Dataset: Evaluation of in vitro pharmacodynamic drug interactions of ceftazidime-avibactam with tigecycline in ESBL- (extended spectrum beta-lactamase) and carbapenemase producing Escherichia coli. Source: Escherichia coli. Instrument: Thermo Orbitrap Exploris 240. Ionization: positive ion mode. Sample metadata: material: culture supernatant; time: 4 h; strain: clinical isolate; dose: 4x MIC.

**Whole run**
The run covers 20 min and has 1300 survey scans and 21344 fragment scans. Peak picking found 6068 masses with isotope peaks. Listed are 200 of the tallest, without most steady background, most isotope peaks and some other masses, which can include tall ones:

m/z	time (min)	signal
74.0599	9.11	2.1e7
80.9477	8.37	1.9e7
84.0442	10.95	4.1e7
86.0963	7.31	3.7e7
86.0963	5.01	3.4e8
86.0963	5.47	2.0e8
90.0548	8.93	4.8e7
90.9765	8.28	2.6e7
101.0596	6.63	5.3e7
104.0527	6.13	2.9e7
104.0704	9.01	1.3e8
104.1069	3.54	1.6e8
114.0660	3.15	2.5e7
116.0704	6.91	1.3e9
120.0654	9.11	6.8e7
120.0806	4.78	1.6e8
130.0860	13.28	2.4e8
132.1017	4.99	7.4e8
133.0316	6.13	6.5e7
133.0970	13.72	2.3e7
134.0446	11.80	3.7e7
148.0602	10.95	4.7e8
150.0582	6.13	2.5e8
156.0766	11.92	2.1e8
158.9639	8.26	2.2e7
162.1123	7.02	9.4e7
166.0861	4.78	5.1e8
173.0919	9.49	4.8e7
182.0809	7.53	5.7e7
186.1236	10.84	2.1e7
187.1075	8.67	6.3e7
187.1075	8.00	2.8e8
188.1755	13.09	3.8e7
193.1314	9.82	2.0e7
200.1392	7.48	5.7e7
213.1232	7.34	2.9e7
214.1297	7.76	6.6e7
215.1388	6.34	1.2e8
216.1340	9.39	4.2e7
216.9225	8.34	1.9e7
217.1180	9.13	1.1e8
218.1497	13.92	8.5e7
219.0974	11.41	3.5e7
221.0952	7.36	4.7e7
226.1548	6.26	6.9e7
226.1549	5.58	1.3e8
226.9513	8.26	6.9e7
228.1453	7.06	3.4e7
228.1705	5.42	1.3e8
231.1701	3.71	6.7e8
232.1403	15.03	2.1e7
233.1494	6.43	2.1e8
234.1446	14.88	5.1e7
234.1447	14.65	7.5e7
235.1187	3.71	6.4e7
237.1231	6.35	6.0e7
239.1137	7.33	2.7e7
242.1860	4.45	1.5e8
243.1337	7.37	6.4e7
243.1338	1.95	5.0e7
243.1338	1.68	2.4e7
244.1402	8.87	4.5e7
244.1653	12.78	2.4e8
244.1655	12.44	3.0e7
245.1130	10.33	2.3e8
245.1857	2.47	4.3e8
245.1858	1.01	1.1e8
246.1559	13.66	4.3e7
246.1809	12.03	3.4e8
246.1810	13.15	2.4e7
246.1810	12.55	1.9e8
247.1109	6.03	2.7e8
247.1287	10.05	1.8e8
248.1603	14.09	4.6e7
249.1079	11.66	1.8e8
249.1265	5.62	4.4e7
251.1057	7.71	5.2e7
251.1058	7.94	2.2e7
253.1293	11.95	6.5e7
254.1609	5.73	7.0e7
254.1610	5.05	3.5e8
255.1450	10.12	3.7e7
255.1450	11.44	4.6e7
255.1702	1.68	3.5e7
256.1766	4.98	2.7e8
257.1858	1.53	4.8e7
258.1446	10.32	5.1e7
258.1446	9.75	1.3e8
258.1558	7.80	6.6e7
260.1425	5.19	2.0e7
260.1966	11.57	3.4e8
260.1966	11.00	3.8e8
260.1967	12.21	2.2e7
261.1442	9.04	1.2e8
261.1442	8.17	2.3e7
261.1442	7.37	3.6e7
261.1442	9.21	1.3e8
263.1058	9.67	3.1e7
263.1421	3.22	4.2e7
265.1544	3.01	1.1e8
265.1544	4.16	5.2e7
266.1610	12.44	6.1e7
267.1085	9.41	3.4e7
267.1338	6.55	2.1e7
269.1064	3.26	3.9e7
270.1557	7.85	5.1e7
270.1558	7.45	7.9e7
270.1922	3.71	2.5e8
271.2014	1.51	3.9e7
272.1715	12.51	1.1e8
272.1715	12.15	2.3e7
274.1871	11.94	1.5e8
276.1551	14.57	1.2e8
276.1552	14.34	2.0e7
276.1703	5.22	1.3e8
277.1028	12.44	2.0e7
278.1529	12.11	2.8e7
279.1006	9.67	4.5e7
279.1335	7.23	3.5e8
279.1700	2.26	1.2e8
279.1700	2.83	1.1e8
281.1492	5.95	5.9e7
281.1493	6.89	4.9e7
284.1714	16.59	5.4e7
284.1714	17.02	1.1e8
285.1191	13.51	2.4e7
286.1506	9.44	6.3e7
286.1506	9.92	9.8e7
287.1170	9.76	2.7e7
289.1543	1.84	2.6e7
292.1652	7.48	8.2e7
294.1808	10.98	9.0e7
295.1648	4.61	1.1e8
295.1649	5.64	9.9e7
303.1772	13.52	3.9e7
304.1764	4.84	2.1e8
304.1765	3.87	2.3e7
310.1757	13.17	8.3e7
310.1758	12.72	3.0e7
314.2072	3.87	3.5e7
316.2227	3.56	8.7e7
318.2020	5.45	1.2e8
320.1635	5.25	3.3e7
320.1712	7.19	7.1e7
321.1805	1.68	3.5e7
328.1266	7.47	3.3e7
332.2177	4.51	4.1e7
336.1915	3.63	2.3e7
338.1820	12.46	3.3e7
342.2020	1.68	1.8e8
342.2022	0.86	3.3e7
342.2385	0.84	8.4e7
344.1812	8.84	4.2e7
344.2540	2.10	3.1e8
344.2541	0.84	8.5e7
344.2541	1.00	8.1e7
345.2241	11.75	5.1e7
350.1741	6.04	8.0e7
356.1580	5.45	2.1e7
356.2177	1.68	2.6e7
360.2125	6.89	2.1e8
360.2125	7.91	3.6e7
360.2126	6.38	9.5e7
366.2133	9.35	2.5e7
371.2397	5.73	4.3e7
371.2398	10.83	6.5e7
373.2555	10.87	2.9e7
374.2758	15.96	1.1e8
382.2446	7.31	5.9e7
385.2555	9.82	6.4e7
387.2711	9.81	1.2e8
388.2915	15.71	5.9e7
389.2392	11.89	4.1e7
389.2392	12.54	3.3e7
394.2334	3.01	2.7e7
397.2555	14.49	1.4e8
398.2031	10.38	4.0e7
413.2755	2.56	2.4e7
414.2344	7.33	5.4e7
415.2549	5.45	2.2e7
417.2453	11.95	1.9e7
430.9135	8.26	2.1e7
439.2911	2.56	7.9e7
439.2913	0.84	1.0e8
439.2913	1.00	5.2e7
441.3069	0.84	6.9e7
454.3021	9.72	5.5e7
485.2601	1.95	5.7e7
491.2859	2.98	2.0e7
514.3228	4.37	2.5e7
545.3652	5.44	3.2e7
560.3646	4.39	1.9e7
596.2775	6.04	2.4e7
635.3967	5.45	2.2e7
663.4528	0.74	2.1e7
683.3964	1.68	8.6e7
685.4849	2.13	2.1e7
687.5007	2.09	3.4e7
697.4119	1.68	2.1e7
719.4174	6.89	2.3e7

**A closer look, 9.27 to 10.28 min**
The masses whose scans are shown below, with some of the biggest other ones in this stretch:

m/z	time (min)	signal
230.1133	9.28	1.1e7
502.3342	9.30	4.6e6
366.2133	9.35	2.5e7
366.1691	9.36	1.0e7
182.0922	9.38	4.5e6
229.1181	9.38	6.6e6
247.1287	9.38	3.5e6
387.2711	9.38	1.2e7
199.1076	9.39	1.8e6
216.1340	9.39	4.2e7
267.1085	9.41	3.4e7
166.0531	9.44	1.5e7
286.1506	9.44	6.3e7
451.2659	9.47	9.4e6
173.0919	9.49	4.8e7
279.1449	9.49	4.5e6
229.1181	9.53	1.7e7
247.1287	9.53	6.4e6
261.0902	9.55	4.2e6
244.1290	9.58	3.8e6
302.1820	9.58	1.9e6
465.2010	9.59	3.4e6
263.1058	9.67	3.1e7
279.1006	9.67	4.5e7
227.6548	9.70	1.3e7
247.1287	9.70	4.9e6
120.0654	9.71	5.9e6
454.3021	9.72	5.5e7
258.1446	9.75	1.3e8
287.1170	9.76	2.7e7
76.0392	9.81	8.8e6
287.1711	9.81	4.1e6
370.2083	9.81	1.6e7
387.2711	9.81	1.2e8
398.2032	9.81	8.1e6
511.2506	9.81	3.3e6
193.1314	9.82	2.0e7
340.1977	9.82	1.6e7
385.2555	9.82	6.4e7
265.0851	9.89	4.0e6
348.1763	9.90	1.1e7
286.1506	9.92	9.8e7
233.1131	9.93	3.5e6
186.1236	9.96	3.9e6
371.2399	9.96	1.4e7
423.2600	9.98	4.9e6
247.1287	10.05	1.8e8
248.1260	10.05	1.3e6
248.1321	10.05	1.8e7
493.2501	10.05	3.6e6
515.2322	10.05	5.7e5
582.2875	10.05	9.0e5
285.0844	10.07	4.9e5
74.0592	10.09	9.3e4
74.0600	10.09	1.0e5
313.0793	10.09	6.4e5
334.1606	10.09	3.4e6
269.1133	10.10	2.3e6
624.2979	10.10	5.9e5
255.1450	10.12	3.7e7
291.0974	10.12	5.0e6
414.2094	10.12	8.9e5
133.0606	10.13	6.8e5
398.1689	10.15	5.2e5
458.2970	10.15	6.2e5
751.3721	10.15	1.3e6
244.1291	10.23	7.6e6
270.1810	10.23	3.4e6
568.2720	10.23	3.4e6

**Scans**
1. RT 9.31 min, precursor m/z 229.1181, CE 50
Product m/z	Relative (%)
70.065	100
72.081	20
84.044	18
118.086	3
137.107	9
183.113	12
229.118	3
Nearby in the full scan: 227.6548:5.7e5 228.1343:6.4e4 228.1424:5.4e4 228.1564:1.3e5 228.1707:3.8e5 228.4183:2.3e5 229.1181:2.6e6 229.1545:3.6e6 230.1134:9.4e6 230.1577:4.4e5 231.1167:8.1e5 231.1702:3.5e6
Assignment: C10H17N2O4+; most likely C10H16N2O4 as [M+H]+. No structure assigned. Likely class: Carboxylic acids and derivatives.
Peaks: 229.118 precursor; 183.113 C9H15N2O2+ (loss of CH2O2); 137.107 C8H13N2+ (loss of C2H4O4); 84.044 C4H6NO+ (loss of C6H11NO3); 72.081 C4H10N+ (loss of C6H7NO4); 70.065 C4H8N+ (loss of C6H9NO4)

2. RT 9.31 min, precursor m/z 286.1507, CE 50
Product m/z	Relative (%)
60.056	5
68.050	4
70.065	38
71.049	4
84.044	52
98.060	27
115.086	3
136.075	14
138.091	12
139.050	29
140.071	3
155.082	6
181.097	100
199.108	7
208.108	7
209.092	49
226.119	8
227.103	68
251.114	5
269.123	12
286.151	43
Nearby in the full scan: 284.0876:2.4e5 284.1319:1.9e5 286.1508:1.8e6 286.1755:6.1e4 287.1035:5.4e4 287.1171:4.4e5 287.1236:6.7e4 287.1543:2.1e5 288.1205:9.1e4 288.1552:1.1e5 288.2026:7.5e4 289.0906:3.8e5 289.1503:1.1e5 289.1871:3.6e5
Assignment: C11H20N5O4+; most likely C11H19N5O4 as [M+H]+. No structure assigned. Likely class: Carboxylic acids and derivatives.
Peaks: 286.151 precursor; 269.123 C11H17N4O4+ (loss of NH3); 251.114 C11H15N4O3+ (loss of H2O + NH3); 227.103 C10H15N2O4+ (loss of CH5N3); 226.119 C10H16N3O3+ (loss of CH4N2O); 209.092 C10H13N2O3+ (loss of CH7N3O); 208.108 C10H14N3O2+ (loss of CH6N2O2); 199.108 C9H15N2O3+ (loss of C2H5N3O); 181.097 C9H13N2O2+ (loss of C2H7N3O2); 155.082 C7H11N2O2+ (loss of C4H9N3O2); 139.050 C6H7N2O2+ (loss of C5H13N3O2); 138.091 C8H12NO+ (loss of C3H8N4O3); 136.075 C8H10NO+ (loss of C3H10N4O3); 98.060 C5H8NO+ (loss of C6H12N4O3); 84.044 C4H6NO+; 70.065 C4H8N+
Structure candidates for C11H19N5O4 [M+H]+, most likely first: 0.48 cyclo(L-arginyl-glutamyl), N=C(N)NCCCC1NC(=O)C(CCC(=O)O)NC1=O; 0.52 something else

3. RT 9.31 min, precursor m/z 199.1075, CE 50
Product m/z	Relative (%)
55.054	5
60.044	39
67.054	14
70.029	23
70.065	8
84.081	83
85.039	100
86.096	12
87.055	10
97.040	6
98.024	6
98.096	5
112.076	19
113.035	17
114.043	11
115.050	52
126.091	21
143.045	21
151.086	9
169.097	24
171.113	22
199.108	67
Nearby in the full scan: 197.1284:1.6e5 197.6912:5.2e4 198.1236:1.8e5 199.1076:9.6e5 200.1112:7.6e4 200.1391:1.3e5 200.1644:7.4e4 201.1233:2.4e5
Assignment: Ion formula C9H15N2O3+; adduct and structure open.
Peaks: 199.108 precursor; 171.113 C8H15N2O2+ (loss of CO); 169.097 C8H13N2O2+ (loss of CH2O); 151.086 C8H11N2O+ (loss of CH4O2); 143.045 C5H7N2O3+ (loss of C4H8); 126.091 C7H12NO+ (loss of C2H3NO2); 115.050 C4H7N2O2+ (loss of C5H8O); 113.035 C4H5N2O2+ (loss of C5H10O); 112.076 C6H10NO+ (loss of C3H5NO2); 98.096 C6H12N+ (loss of C3H3NO3); 98.024 C4H4NO2+ (loss of C5H11NO); 97.040 C4H5N2O+ (loss of C5H10O2); 87.055 C3H7N2O+ (loss of C6H8O2); 86.096 C5H12N+ (loss of C4H3NO3); 85.039 C3H5N2O+ (loss of C6H10O2); 84.081 C5H10N+ (loss of C4H5NO3); 70.065 C4H8N+ (loss of C5H7NO3); 70.029 C3H4NO+ (loss of C6H11NO2); 67.054 C5H7+ (loss of C4H8N2O3); 60.044 C2H6NO+ (loss of C7H9NO2); 55.054 C4H7+ (loss of C5H8N2O3)

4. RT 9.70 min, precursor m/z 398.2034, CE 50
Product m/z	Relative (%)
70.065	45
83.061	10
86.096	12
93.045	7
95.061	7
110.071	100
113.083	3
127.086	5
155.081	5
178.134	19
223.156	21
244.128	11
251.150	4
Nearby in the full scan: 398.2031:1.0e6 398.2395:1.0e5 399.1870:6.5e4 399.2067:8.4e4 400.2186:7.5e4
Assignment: [M+H]+ of C17H27N5O6; a weak lead is CC(C)CC(NC(=O)C(N)Cc1cnc[nH]1)C(=O)NC(CCC(=O)O)C(=O)O or something close to it. Likely class: Polypeptides.
Peaks: 251.150 C12H19N4O2+ (loss of C5H9NO4); 244.128 C10H18N3O4+ (loss of C7H10N2O2); 223.156 C11H19N4O+ (loss of C6H9NO5); 178.134 C10H16N3+; 155.081 C7H11N2O2+; 127.086 C6H11N2O+; 110.071 C5H8N3+; 95.061 C5H7N2+; 93.045 C5H5N2+; 86.096 C5H12N+; 83.061 C4H7N2+; 70.065 C4H8N+

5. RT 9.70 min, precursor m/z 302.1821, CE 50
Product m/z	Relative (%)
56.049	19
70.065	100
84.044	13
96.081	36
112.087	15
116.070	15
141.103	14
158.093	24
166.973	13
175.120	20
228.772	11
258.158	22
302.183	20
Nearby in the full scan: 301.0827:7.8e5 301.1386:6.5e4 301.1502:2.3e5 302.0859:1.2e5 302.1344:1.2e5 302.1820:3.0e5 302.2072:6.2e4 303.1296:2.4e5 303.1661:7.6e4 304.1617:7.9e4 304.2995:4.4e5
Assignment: Best ion formula, uncertain: C12H24N5O4+.
Peaks: 302.183 precursor; 175.120 C6H15N4O2+ (loss of C6H9NO2); 158.093 C6H12N3O2+ (loss of C6H12N2O2); 116.070 C5H10NO2+ (loss of C7H14N4O2); 112.087 C5H10N3+ (loss of C7H14N2O4); 96.081 C6H10N+; 84.044 C4H6NO+; 70.065 C4H8N+; 56.049 C3H6N+

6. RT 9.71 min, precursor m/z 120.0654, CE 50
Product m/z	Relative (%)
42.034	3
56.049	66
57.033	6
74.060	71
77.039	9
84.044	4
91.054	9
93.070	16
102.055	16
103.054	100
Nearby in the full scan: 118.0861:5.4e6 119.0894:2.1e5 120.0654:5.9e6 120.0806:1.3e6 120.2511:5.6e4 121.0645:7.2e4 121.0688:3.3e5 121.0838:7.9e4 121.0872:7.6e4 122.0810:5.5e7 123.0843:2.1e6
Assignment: Ion formula C4H10NO3+; adduct and structure open. Likely class: Carboxylic acids and derivatives.
Peaks: 102.055 C4H8NO2+ (loss of H2O); 84.044 C4H6NO+ (loss of 2 H2O); 74.060 C3H8NO+ (loss of CH2O2); 57.033 C3H5O+ (loss of CH5NO2); 56.049 C3H6N+ (loss of CH2O2 + H2O)

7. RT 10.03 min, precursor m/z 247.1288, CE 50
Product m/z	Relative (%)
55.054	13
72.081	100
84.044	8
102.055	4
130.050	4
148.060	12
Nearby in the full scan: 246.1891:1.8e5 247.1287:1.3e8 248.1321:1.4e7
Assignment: C10H18N2O5, seen as [M+H]+. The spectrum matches Val-Glu, CC(C)C(N)C(=O)NC(CCC(=O)O)C(=O)O (MSI level 2). (Organic acids and derivatives > Carboxylic acids and derivatives).
Peaks: 148.060 C5H10NO4+ (loss of C5H9NO); 130.050 C5H8NO3+ (loss of C5H11NO2); 102.055 C4H8NO2+ (loss of C6H11NO3); 84.044 C4H6NO+ (loss of C6H13NO4); 72.081 C4H10N+ valine immonium; 55.054 C4H7+ (loss of C6H12N2O5)

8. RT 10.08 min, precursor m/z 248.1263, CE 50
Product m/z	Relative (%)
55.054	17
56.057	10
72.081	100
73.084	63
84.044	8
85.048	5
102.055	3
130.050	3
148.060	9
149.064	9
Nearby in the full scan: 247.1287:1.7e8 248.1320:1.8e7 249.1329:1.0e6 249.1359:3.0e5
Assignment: By mass alone: 84.044 C4H6NO+, 72.081 C4H10N+, 55.054 C4H7+. The spectrum may be mixed.

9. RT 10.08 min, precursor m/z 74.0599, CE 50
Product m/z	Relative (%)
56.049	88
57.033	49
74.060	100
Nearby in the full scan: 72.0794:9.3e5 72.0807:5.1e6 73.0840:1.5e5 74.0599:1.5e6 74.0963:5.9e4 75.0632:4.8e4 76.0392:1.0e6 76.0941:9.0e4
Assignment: C3H8NO+; most likely C3H7NO as [M+H]+. No structure assigned.
Peaks: 74.060 precursor; 57.033 C3H5O+ (loss of NH3); 56.049 C3H6N+ (loss of H2O)
Structure candidates for C3H7NO [M+H]+, most likely first: 0.39 Aminoacetone, CC(=O)CN; 0.09 Propanamide, CCC(N)=O; 0.03 2-aminoprop-2-en-1-ol, C=C(N)CO; 0.49 something else

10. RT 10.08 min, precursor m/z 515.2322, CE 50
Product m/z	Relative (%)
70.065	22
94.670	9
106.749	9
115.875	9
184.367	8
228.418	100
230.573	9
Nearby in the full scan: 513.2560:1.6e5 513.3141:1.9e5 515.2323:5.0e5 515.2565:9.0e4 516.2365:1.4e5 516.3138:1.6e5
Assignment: Best ion formula, uncertain: C20H36N4NaO10+. Another ion of the same compound would help confirm this. Some main peaks are unassigned, so the spectrum may be mixed.

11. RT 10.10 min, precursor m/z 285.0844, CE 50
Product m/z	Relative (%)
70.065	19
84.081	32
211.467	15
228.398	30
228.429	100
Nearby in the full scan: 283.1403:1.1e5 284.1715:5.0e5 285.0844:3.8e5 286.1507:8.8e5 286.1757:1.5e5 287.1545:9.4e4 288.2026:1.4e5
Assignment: Elutes with scan 7, and the two masses fit one molecule, C10H18N2O5, as [M+H]+ there and [M+K]+ here. That would make the ion C10H18KN2O5+.

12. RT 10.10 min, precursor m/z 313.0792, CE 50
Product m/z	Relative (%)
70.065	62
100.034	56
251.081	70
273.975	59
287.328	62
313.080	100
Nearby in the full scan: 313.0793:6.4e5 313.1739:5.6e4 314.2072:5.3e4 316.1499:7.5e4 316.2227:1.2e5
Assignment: Ion formula C14H14N2NaO5+; adduct and structure open. Another ion of the same compound would help confirm this.

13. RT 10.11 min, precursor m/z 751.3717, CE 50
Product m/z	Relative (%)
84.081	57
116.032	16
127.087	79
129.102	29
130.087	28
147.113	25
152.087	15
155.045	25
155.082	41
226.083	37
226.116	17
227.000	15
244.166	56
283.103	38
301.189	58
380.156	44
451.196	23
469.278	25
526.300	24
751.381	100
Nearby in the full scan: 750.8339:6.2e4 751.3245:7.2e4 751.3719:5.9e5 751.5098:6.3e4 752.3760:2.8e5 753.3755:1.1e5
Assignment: By mass alone: 155.045 C6H7N2O3+, 129.102 C6H13N2O+, 127.087 C6H11N2O+, 84.081 C5H10N+. Commonly read as 84.081 (lysine or pipecolate immonium), though other structures fit.

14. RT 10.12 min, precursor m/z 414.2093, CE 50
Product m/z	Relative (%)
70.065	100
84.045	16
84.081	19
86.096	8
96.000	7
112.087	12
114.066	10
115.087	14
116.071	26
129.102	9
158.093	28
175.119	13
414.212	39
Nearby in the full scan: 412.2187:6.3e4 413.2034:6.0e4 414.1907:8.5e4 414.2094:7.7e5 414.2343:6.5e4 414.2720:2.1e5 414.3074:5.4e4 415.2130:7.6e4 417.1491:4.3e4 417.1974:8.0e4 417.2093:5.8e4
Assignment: Best ion formula, uncertain: C16H28N7O6+.
Peaks: 414.212 precursor; 175.119 C6H15N4O2+; 158.093 C6H12N3O2+; 129.102 C6H13N2O+; 116.071 C5H10NO2+; 115.087 C5H11N2O+; 114.066 C4H8N3O+; 112.087 C5H10N3+; 86.096 C5H12N+; 84.081 C5H10N+; 84.045 C4H6NO+; 70.065 C4H8N+
Structure candidates for C16H27N7O6 [M+H]+, most likely first: 0.41 NC(=O)CCC(NC(=O)C1CCC(=O)N1)C(=O)NC(CCCN=C(N)N)C(=O)O; 0.59 something else

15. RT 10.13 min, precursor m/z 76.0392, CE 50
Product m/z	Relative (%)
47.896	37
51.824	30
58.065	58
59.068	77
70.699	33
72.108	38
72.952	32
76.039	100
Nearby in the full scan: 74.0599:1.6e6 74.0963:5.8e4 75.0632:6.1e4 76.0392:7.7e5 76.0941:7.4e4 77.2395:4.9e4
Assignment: Best ion formula, uncertain: C2H6NO2+. Some main peaks are unassigned, so the spectrum may be mixed.

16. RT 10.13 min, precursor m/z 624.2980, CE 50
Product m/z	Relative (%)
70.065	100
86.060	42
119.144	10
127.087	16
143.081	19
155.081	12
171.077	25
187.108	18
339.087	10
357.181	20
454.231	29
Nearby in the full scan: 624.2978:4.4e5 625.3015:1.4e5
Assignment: C27H42N7O10+; most likely C27H41N7O10 as [M+H]+. No structure assigned.
Peaks: 357.181 C20H25N2O4+; 187.108 C8H15N2O3+; 171.077 C7H11N2O3+; 155.081 C7H11N2O2+; 143.081 C6H11N2O2+; 127.087 C6H11N2O+; 86.060 C4H8NO+; 70.065 C4H8N+

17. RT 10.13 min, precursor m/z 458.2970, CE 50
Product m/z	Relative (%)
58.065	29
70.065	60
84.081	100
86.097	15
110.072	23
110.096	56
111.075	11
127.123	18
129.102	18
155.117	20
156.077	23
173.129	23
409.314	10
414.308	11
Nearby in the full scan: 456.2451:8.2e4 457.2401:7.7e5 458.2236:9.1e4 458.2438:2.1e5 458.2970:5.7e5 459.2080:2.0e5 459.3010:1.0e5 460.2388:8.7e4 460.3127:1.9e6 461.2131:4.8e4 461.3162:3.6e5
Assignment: Candidate ion formulas, none certain: C19H42ClN7NaO2+, score 0.41; C21H40N5O6+, score 0.28. Precursor loses CO2 to 414.308. By mass alone: 129.102 C6H13N2O+, 127.123 C7H15N2+, 110.096 C7H12N+, 86.097 C5H12N+, 84.081 C5H10N+, 70.065 C4H8N+, 58.065 C3H8N+. Commonly read as 84.081 (lysine or pipecolate immonium), 70.065 (proline immonium), though other structures fit.

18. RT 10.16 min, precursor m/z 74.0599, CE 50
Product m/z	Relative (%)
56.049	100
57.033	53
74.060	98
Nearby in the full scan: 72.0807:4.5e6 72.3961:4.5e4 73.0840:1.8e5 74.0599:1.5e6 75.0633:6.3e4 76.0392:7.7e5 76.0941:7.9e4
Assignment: Ion formula C3H8NO+; adduct and structure open. May be an in-source fragment.
Peaks: 74.060 precursor; 57.033 C3H5O+ (loss of NH3); 56.049 C3H6N+ (loss of H2O)

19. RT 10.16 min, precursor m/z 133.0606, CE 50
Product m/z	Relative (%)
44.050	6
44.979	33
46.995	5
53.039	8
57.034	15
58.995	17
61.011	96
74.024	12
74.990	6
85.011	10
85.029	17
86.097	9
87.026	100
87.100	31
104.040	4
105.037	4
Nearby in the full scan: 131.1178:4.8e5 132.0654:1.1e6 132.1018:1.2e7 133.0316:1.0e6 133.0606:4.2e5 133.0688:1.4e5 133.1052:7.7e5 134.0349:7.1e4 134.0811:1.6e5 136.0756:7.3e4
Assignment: C4H9N2O3+; most likely C4H8N2O3 as [M+H]+. No structure assigned. Some main peaks are unassigned, so the spectrum may be mixed. The spectrum may be mixed.

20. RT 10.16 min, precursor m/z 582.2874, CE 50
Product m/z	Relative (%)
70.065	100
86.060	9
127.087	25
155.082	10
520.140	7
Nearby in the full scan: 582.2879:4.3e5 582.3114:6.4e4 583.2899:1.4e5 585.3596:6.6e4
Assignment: Candidate ion formulas, none certain: C25H40N7O9+, score 0.15. By mass alone: 155.082 C7H11N2O2+, 127.087 C6H11N2O+, 86.060 C4H8NO+, 70.065 C4H8N+. Commonly read as 70.065 (proline immonium), though other structures fit.

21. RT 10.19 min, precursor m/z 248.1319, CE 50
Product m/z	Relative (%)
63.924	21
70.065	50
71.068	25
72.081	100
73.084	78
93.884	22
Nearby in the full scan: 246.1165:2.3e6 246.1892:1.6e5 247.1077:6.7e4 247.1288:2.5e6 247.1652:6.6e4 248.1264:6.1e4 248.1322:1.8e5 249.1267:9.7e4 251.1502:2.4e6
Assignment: [M+H]+ of C10H18N2O5; a weak lead is Val-Glu, CC(C)C(N)C(=O)NC(CCC(=O)O)C(=O)O or something close to it. Likely class: Carboxylic acids and derivatives. The selected precursor is its M+1 isotope peak.

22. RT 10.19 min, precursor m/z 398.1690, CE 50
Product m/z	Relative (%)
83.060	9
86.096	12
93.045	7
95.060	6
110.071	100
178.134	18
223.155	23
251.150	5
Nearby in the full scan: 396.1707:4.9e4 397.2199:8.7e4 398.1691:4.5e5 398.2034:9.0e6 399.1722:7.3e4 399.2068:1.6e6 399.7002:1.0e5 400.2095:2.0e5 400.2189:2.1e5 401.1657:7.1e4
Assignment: By mass alone: 110.071 C5H8N3+, 95.060 C5H7N2+, 93.045 C5H5N2+, 86.096 C5H12N+, 83.060 C4H7N2+. Commonly read as 110.071 (histidine immonium), though other structures fit. The spectrum may be mixed.

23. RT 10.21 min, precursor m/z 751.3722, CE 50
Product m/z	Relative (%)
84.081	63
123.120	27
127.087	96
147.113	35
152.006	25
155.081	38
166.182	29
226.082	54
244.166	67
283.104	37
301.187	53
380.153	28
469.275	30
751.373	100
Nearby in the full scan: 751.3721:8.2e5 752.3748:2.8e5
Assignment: Best ion formula, uncertain: C32H51N10O11+.
Peaks: 751.373 precursor; 469.275 C20H41N2O10+; 380.153 C13H24N4O9+•; 301.187 C13H25N4O4+; 244.166 C11H22N3O3+; 226.082 C9H12N3O4+; 155.081 C7H11N2O2+; 147.113 C6H15N2O2+; 127.087 C6H11N2O+; 84.081 C5H10N+

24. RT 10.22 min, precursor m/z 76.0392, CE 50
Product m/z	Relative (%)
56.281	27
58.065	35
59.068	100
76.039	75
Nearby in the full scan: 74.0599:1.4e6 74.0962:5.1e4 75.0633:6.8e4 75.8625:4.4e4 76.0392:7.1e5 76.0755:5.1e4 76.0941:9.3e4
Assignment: Best ion formula, uncertain: C2H6NO2+. Some main peaks are unassigned, so the spectrum may be mixed.

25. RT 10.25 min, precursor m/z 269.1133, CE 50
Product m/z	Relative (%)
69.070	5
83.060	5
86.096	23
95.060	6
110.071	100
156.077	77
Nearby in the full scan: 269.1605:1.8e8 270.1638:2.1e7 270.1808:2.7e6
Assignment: By mass alone: 110.071 C5H8N3+, 95.060 C5H7N2+, 86.096 C5H12N+, 83.060 C4H7N2+, 69.070 C5H9+. Commonly read as 110.071 (histidine immonium), 86.096 (leucine or isoleucine immonium), though other structures fit. The spectrum may be mixed.

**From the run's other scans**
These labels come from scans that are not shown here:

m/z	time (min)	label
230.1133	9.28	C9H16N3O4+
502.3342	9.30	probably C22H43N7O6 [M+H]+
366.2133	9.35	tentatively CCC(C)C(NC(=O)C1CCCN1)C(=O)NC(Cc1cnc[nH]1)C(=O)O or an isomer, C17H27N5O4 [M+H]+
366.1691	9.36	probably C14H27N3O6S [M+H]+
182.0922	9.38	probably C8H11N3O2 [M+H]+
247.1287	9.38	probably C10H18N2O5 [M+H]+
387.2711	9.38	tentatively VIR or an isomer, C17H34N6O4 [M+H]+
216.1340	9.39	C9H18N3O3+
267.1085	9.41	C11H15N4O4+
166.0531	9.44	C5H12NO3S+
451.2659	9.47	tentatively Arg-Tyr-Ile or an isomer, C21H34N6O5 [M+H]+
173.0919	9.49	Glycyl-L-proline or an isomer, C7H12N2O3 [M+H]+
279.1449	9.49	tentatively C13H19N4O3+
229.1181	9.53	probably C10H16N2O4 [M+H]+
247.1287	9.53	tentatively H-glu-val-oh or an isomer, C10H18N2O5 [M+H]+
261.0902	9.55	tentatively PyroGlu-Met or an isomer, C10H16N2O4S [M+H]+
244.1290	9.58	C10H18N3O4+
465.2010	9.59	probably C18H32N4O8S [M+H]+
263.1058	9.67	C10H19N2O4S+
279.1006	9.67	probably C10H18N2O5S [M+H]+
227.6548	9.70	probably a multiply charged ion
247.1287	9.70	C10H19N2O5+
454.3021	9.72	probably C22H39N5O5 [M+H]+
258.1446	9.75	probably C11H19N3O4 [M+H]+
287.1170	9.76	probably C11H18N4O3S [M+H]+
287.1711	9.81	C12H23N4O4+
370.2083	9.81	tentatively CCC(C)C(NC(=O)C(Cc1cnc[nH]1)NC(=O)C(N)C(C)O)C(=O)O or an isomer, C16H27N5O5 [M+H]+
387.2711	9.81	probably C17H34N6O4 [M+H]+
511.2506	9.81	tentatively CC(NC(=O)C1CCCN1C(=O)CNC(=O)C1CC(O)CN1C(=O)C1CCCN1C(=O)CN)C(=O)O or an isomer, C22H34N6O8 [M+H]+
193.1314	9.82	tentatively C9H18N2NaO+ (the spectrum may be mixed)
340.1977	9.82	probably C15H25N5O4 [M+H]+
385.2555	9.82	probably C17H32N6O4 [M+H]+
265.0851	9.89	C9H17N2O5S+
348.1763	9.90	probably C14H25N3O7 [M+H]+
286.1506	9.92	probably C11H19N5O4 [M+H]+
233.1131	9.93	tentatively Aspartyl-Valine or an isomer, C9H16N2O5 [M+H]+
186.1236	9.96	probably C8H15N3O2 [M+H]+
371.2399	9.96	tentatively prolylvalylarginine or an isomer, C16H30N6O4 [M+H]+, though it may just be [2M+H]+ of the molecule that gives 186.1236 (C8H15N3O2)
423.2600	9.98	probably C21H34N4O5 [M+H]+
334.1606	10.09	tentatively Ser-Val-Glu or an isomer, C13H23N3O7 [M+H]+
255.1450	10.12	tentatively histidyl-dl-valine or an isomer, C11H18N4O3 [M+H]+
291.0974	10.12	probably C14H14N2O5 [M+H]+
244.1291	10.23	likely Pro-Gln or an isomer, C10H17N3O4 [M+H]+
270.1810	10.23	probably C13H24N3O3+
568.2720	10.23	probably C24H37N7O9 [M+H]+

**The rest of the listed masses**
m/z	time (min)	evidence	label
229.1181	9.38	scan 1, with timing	probably [M+H-H2O]+ of the molecule that gives 247.1287 (C10H18N2O5)
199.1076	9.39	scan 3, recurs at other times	C9H15N2O3+ (perhaps background, or a peak's tail)
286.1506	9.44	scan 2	probably C11H19N5O4 [M+H]+
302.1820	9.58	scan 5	tentatively C12H24N5O4+
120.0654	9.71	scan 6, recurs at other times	C4H10NO3+ (perhaps background, or a peak's tail)
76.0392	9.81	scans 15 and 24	tentatively C2H6NO2+ (the spectrum may be mixed)
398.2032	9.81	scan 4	tentatively CC(C)CC(NC(=O)C(N)Cc1cnc[nH]1)C(=O)NC(CCC(=O)O)C(=O)O or an isomer, C17H27N5O6 [M+H]+
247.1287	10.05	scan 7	putatively Val-Glu, C10H18N2O5 [M+H]+
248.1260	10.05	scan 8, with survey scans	probably an isotope peak of 247.1287
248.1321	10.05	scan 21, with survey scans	probably an isotope peak of 247.1287
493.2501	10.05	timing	probably [2M+H]+ of the molecule that gives 247.1287 (putatively Val-Glu)
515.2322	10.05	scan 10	tentatively C20H36N4NaO10+ (the spectrum may be mixed)
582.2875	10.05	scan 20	unknown
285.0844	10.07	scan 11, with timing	probably [M+K]+ of the molecule that gives 247.1287 (putatively Val-Glu)
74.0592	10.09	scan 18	C3H8NO+
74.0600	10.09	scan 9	probably C3H7NO [M+H]+
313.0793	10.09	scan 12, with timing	probably [M+Na]+ of the molecule that gives 291.0974 (C14H14N2O5)
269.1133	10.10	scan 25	unknown
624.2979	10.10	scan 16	probably C27H41N7O10 [M+H]+
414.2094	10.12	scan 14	tentatively C16H28N7O6+
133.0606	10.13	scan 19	probably C4H8N2O3 [M+H]+ (the spectrum may be mixed)
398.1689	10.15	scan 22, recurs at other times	unknown (perhaps background, or a peak's tail)
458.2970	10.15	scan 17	unknown
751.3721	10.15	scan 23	tentatively C32H51N10O11+

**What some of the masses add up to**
- At 9.38 min, 2 masses probably come from one molecule, C10H18N2O5: 247.1287 [M+H]+ and 229.1181 [M+H-H2O]+.
- At 10.05 min, 3 masses probably come from one molecule, putatively Val-Glu (C10H18N2O5): 247.1287 [M+H]+, 285.0844 [M+K]+ and 493.2501 [2M+H]+.
- At 10.12 min, 2 masses probably come from one molecule, C14H14N2O5: 291.0974 [M+H]+ and 313.0793 [M+Na]+.